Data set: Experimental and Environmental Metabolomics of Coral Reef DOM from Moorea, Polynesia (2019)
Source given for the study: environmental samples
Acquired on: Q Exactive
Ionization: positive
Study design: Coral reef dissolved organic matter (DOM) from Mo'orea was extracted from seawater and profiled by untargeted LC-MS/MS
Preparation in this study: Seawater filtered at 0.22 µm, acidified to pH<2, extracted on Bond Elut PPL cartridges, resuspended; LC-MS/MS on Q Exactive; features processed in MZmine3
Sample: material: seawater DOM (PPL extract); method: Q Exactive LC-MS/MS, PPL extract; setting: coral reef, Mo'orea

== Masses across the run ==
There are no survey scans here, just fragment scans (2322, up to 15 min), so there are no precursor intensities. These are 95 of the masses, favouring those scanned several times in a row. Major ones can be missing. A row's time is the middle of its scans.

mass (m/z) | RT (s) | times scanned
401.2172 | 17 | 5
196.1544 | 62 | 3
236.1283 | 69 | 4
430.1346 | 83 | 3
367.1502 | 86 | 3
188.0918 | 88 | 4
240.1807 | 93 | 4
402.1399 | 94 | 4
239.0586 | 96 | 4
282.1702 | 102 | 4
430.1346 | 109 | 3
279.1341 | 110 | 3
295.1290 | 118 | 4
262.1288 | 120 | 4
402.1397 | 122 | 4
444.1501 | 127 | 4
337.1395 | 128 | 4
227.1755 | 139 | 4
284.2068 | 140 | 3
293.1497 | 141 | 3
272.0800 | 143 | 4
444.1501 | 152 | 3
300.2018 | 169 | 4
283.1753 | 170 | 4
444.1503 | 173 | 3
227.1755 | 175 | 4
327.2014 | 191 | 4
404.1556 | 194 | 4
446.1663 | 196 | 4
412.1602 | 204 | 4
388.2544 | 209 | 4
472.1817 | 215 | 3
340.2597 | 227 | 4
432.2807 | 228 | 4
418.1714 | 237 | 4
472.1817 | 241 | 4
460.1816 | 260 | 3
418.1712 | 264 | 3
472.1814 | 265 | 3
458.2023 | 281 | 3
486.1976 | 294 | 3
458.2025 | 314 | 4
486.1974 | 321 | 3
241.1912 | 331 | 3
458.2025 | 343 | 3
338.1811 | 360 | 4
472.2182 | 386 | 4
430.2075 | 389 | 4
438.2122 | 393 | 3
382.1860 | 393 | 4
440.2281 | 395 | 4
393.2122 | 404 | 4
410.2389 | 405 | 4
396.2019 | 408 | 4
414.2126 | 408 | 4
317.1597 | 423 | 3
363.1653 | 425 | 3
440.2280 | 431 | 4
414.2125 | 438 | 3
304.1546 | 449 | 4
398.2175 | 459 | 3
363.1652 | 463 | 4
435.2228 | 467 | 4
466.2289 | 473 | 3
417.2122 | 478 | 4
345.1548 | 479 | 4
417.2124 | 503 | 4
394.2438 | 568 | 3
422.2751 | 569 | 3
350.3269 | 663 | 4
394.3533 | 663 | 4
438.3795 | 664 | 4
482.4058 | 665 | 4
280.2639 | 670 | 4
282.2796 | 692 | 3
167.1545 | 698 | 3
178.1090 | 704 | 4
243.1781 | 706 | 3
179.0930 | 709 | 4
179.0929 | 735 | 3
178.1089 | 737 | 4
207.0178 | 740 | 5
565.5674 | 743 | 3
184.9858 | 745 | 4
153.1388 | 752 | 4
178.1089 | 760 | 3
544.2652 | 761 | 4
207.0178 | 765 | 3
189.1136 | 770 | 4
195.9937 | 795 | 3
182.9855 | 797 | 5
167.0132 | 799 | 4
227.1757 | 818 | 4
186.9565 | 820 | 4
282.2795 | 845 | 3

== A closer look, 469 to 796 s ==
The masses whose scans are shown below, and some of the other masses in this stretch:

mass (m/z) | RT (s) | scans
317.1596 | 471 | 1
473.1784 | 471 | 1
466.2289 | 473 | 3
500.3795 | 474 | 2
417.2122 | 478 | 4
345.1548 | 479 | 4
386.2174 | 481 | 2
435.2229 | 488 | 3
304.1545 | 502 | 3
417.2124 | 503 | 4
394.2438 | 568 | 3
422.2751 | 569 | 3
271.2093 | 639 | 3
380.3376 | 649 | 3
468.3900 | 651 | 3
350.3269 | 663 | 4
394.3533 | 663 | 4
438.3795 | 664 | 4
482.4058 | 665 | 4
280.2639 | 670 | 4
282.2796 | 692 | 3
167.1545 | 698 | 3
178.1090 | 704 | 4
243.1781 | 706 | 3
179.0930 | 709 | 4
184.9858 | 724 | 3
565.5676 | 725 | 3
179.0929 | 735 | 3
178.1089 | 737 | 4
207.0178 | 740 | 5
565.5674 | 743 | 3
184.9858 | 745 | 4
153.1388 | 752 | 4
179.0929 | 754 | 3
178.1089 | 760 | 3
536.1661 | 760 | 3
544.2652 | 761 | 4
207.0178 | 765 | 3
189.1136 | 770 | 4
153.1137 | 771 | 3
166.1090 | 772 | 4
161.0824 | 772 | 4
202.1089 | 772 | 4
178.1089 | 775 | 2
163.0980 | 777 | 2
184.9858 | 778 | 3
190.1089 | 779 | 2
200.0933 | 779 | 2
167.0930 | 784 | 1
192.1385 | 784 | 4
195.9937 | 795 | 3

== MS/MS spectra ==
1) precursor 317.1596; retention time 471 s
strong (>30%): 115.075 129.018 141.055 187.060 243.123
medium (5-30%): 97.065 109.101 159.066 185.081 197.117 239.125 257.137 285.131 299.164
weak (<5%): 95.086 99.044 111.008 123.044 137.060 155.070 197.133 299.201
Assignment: Likely formula C15H24O7 ([M+H]+, ion C15H25O7+).
Peak formulas, by exact mass: 95.086 C7H11+; 97.065 C6H9O+; 99.044 C5H7O2+; 109.101 C8H13+; 111.008 C5H3O3+; 115.075 C6H11O2+; 123.044 C7H7O2+; 129.018 C5H5O4+; 141.055 C7H9O3+; 159.066 C7H11O4+; 185.081 C9H13O4+; 187.060 C8H11O5+; 197.117 C11H17O3+; 243.123 C12H19O5+ (loss of C3H6O2)

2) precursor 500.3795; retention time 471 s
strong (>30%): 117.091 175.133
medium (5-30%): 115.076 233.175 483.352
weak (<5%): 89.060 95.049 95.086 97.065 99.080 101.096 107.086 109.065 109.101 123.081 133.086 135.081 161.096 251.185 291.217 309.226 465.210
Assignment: Likely PPG (8), CC(O)COC(C)COC(C)COC(C)COC(C)COC(C)COC(C)COC(C)CO (C24H50O9, [M+NH4]+).
Peak formulas, by exact mass: 99.080 C6H11O+; 115.076 C6H11O2+; 117.091 C6H13O2+; 175.133 C9H19O3+; 233.175 C12H25O4+; 483.352 C24H51O9+ (loss of NH3)
Structure candidates for C24H50O9 [M+NH4]+, most likely first: PPG (8), CC(O)COC(C)COC(C)COC(C)COC(C)COC(C)COC(C)COC(C)CO 0.75; OCCCOCCCOCCCOCCCOCCCOCCCOCCCOCCCO 0.05; CC(O)COC(C)COC(C)COC(C)COCC(C)OCC(C)OCC(C)OCC(C)O 0.04; something else 0.16

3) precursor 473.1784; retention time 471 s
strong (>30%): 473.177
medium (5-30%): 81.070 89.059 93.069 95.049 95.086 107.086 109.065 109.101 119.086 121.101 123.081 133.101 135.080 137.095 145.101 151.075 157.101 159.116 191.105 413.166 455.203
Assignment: Likely formula C20H34O10 ([M+K]+, ion C20H34KO10+). Another ion of the same compound would help confirm this.
Peak formulas, by exact mass: 81.070 C6H9+; 89.059 C4H9O2+; 93.069 C7H9+; 95.049 C6H7O+; 95.086 C7H11+; 107.086 C8H11+; 109.065 C7H9O+; 109.101 C8H13+; 119.086 C9H11+; 121.101 C9H13+; 123.081 C8H11O+; 133.101 C10H13+; 135.080 C9H11O+; 137.095 C9H13O+; 145.101 C11H13+; 151.075 C9H11O2+; 157.101 C12H13+; 159.116 C12H15+; 473.177 C20H34KO10+ precursor

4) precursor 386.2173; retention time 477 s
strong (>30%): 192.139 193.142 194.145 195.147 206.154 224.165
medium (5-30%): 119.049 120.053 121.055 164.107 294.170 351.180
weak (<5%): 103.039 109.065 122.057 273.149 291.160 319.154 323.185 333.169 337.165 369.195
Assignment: Ion formula C19H32NO7+; adduct and structure open. A better scan would help confirm this.

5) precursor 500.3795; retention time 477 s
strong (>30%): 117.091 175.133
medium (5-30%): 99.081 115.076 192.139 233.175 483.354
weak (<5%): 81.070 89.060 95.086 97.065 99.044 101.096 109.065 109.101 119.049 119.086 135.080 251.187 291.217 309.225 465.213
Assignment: Likely PPG (8), CC(O)COC(C)COC(C)COC(C)COC(C)COC(C)COC(C)COC(C)CO (C24H50O9, [M+NH4]+). Class: Organooxygen compounds.
Peak formulas, by exact mass: 99.081 C6H11O+; 115.076 C6H11O2+; 117.091 C6H13O2+; 175.133 C9H19O3+; 192.139 C12H18NO+; 233.175 C12H25O4+; 483.354 C24H51O9+ (loss of NH3)
Structure candidates for C24H50O9 [M+NH4]+, most likely first: PPG (8), CC(O)COC(C)COC(C)COC(C)COC(C)COC(C)COC(C)COC(C)CO 0.75; OCCCOCCCOCCCOCCCOCCCOCCCOCCCOCCCO 0.05; CC(O)COC(C)COC(C)COC(C)COCC(C)OCC(C)OCC(C)OCC(C)O 0.04; something else 0.16

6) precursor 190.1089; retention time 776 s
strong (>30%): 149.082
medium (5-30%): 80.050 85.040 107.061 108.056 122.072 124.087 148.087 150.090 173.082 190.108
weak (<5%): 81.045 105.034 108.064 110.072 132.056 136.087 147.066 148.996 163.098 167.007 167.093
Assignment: Ion formula C9H12N5+; adduct and structure open.
Peak formulas, by exact mass: 80.050 C5H6N+; 107.061 C6H7N2+ (loss of C3H5N3); 108.056 C5H6N3+ (loss of C4H6N2); 122.072 C6H8N3+ (loss of C3H4N2); 124.087 C6H10N3+ (loss of C3H2N2); 132.056 C7H6N3+ (loss of C2H6N2); 148.087 C8H10N3+ (loss of CH2N2); 149.082 C7H9N4+ (loss of C2H3N); 163.098 C8H11N4+ (loss of HCN); 173.082 C9H9N4+ (loss of NH3); 190.108 C9H12N5+ precursor

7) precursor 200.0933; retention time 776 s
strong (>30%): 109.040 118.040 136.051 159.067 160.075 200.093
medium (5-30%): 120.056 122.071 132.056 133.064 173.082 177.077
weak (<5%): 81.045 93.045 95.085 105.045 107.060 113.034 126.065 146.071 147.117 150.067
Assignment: Ion formula C10H10N5+; adduct and structure open.
Peak formulas, by exact mass: 107.060 C6H7N2+ (loss of C4H3N3); 118.040 C6H4N3+ (loss of C4H6N2); 120.056 C6H6N3+ (loss of C4H4N2); 122.071 C6H8N3+ (loss of C4H2N2); 132.056 C7H6N3+ (loss of C3H4N2); 133.064 C7H7N3+•; 159.067 C8H7N4+ (loss of C2H3N); 160.075 C8H8N4+•; 173.082 C9H9N4+ (loss of HCN); 200.093 C10H10N5+ precursor

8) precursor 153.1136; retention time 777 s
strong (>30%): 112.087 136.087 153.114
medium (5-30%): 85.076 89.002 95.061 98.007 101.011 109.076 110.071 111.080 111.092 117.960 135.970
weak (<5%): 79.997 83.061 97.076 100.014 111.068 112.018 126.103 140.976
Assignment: Ion formula C7H13N4+; adduct and structure open.
Peak formulas, by exact mass: 85.076 C4H9N2+ (loss of C3H4N2); 95.061 C5H7N2+ (loss of C2H6N2); 109.076 C6H9N2+ (loss of CH4N2); 110.071 C5H8N3+ (loss of C2H5N); 111.092 C6H11N2+ (loss of CH2N2); 112.087 C5H10N3+ (loss of C2H3N); 136.087 C7H10N3+ (loss of NH3); 153.114 C7H13N4+ precursor

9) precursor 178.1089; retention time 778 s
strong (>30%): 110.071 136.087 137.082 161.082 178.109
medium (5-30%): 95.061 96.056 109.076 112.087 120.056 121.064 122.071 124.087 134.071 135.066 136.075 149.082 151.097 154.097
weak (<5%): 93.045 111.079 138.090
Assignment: Ion formula C8H12N5+; adduct and structure open.
Peak formulas, by exact mass: 95.061 C5H7N2+ (loss of C3H5N3); 96.056 C4H6N3+ (loss of C4H6N2); 109.076 C6H9N2+ (loss of C2H3N3); 110.071 C5H8N3+ (loss of C3H4N2); 112.087 C5H10N3+ (loss of C3H2N2); 120.056 C6H6N3+ (loss of C2H6N2); 122.071 C6H8N3+ (loss of C2H4N2); 124.087 C6H10N3+ (loss of C2H2N2); 134.071 C7H8N3+ (loss of CH4N2); 135.066 C6H7N4+ (loss of C2H5N); 136.087 C7H10N3+ (loss of CH2N2); 137.082 C6H9N4+ (loss of C2H3N); 149.082 C7H9N4+ (loss of CH3N); 151.097 C7H11N4+ (loss of HCN); 161.082 C8H9N4+ (loss of NH3); 178.109 C8H12N5+ precursor

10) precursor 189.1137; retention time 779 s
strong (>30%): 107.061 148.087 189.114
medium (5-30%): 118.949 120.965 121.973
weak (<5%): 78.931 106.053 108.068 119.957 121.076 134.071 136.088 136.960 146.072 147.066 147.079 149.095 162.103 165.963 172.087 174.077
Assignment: Ion formula C10H13N4+; adduct and structure open.
Peak formulas, by exact mass: 107.061 C6H7N2+ (loss of C4H6N2); 148.087 C8H10N3+ (loss of C2H3N); 189.114 C10H13N4+ precursor

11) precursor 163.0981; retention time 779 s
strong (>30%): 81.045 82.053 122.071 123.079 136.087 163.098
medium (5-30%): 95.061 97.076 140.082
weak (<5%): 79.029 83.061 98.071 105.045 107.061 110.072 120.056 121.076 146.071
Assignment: Ion formula C8H11N4+; adduct and structure open.
Peak formulas, by exact mass: 81.045 C4H5N2+ (loss of C4H6N2); 95.061 C5H7N2+ (loss of C3H4N2); 97.076 C5H9N2+ (loss of C3H2N2); 121.076 C7H9N2+ (loss of CH2N2); 122.071 C6H8N3+ (loss of C2H3N); 123.079 C6H9N3+•; 136.087 C7H10N3+ (loss of HCN); 163.098 C8H11N4+ precursor

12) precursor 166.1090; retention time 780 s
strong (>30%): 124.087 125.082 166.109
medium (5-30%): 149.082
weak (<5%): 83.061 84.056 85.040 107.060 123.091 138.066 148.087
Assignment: Ion formula C7H12N5+; adduct and structure open.
Peak formulas, by exact mass: 124.087 C6H10N3+ (loss of CH2N2); 125.082 C5H9N4+ (loss of C2H3N); 149.082 C7H9N4+ (loss of NH3); 166.109 C7H12N5+ precursor

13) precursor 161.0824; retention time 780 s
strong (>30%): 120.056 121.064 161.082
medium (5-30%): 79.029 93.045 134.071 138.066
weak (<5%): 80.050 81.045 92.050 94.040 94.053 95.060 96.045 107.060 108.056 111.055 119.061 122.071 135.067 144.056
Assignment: Ion formula C8H9N4+; adduct and structure open.
Peak formulas, by exact mass: 79.029 C4H3N2+ (loss of C4H6N2); 93.045 C5H5N2+ (loss of C3H4N2); 119.061 C7H7N2+ (loss of CH2N2); 120.056 C6H6N3+ (loss of C2H3N); 121.064 C6H7N3+•; 134.071 C7H8N3+ (loss of HCN); 161.082 C8H9N4+ precursor

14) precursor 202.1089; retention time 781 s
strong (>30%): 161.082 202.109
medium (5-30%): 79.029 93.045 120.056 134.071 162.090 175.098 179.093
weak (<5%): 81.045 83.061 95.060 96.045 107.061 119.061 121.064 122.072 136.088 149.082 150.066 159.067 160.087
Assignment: Ion formula C10H12N5+; adduct and structure open.
Peak formulas, by exact mass: 79.029 C4H3N2+; 93.045 C5H5N2+; 120.056 C6H6N3+ (loss of C4H6N2); 134.071 C7H8N3+ (loss of C3H4N2); 161.082 C8H9N4+ (loss of C2H3N); 175.098 C9H11N4+ (loss of HCN); 202.109 C10H12N5+ precursor

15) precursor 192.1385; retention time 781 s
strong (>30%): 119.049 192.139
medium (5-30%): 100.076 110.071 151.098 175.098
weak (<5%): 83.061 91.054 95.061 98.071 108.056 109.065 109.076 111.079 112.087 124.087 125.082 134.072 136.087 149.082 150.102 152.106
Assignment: Ion formula C12H18NO+; adduct and structure open. Class: Benzene and substituted derivatives.
Peak formulas, by exact mass: 100.076 C5H10NO+ (loss of C7H8); 119.049 C8H7O+ (loss of C4H11N); 192.139 C12H18NO+ precursor

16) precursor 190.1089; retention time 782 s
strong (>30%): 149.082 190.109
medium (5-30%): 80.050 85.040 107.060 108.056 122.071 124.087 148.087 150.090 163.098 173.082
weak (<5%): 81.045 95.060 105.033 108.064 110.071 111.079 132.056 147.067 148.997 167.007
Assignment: Ion formula C9H12N5+; adduct and structure open.
Peak formulas, by exact mass: 80.050 C5H6N+; 107.060 C6H7N2+ (loss of C3H5N3); 108.056 C5H6N3+ (loss of C4H6N2); 110.071 C5H8N3+ (loss of C4H4N2); 122.071 C6H8N3+ (loss of C3H4N2); 124.087 C6H10N3+ (loss of C3H2N2); 132.056 C7H6N3+ (loss of C2H6N2); 148.087 C8H10N3+ (loss of CH2N2); 149.082 C7H9N4+ (loss of C2H3N); 163.098 C8H11N4+ (loss of HCN); 173.082 C9H9N4+ (loss of NH3); 190.109 C9H12N5+ precursor

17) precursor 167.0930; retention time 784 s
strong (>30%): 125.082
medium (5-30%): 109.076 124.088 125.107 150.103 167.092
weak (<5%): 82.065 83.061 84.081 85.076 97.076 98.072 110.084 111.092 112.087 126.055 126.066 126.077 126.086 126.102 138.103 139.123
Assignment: Likely formula C7H10N4O ([M+H]+, ion C7H11N4O+).
Peak formulas, by exact mass: 109.076 C6H9N2+ (loss of CH2N2O); 124.088 C6H10N3+ (loss of HNCO); 125.082 C5H9N4+ (loss of C2H2O); 167.092 C7H11N4O+ precursor
Structure candidates for C7H10N4O [M+H]+, most likely first: CC(=O)Nc1nc(C)nc(C)n1 (in silico) 0.06; CC(=O)Nc1nnc(C)c(C)n1 (in silico) 0.05; N-[6-(methylamino)pyrimidin-4-yl]acetamide, CNc1cc(NC(C)=O)ncn1 0.04; something else 0.85

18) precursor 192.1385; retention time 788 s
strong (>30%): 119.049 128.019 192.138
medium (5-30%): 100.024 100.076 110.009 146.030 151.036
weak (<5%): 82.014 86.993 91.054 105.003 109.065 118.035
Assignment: Ion formula C12H18NO+; adduct and structure open.
Peak formulas, by exact mass: 100.076 C5H10NO+ (loss of C7H8); 119.049 C8H7O+ (loss of C4H11N); 192.138 C12H18NO+ precursor

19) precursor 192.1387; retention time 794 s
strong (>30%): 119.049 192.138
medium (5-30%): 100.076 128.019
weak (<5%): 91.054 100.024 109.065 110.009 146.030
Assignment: Ion formula C12H18NO+; adduct and structure open.
Peak formulas, by exact mass: 100.076 C5H10NO+ (loss of C7H8); 119.049 C8H7O+ (loss of C4H11N); 192.138 C12H18NO+ precursor

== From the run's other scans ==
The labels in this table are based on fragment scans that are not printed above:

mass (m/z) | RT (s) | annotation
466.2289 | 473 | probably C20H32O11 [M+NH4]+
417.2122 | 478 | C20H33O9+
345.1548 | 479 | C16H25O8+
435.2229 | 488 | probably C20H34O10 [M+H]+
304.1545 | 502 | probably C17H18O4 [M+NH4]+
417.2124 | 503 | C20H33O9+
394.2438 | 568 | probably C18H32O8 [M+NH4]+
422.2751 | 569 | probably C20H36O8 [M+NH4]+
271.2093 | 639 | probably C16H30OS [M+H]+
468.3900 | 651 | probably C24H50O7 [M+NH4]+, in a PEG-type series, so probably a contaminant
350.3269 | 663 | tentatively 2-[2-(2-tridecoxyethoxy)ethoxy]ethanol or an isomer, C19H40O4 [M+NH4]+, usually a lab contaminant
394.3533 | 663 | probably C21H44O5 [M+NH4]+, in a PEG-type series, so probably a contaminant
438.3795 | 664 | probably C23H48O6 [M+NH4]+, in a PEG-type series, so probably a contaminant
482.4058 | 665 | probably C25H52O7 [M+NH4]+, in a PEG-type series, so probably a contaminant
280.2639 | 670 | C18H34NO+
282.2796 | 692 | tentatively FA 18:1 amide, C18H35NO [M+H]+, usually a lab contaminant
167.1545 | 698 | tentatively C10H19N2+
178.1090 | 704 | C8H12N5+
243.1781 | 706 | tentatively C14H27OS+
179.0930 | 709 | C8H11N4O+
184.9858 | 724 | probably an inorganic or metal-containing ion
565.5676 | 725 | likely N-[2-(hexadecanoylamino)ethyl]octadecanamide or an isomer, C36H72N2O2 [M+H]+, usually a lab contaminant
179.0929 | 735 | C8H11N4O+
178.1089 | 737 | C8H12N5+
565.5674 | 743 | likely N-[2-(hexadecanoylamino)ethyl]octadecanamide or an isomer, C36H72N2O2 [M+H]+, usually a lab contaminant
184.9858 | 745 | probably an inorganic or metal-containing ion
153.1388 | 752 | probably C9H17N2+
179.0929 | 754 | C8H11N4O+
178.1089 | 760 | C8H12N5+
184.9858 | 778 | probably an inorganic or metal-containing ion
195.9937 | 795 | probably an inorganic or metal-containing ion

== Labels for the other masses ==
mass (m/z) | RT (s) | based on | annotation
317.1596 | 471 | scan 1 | probably C15H24O7 [M+H]+
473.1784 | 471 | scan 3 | probably C20H34O10 [M+K]+
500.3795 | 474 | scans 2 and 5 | likely PPG (8), C24H50O9 [M+NH4]+, usually a lab contaminant
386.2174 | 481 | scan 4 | probably C19H32NO7+
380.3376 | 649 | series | likely an ethoxylated polymer, in a series 44.026 Da apart in neutral mass
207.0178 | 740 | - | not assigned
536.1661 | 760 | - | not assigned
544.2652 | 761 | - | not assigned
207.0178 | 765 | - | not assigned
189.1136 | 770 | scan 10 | C10H13N4+
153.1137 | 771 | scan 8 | C7H13N4+
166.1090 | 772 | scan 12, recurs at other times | C7H12N5+ (perhaps background, or a peak's tail)
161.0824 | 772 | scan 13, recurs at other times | C8H9N4+ (perhaps background, or a peak's tail)
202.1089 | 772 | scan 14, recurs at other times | C10H12N5+ (perhaps background, or a peak's tail)
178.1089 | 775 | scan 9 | C8H12N5+
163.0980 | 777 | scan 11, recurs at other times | C8H11N4+ (perhaps background, or a peak's tail)
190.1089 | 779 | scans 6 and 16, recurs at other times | C9H12N5+ (perhaps background, or a peak's tail)
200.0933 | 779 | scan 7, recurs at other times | C10H10N5+ (perhaps background, or a peak's tail)
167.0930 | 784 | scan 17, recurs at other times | probably C7H10N4O [M+H]+ (perhaps background, or a peak's tail)
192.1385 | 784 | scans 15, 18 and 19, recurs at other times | C12H18NO+ (perhaps background, or a peak's tail)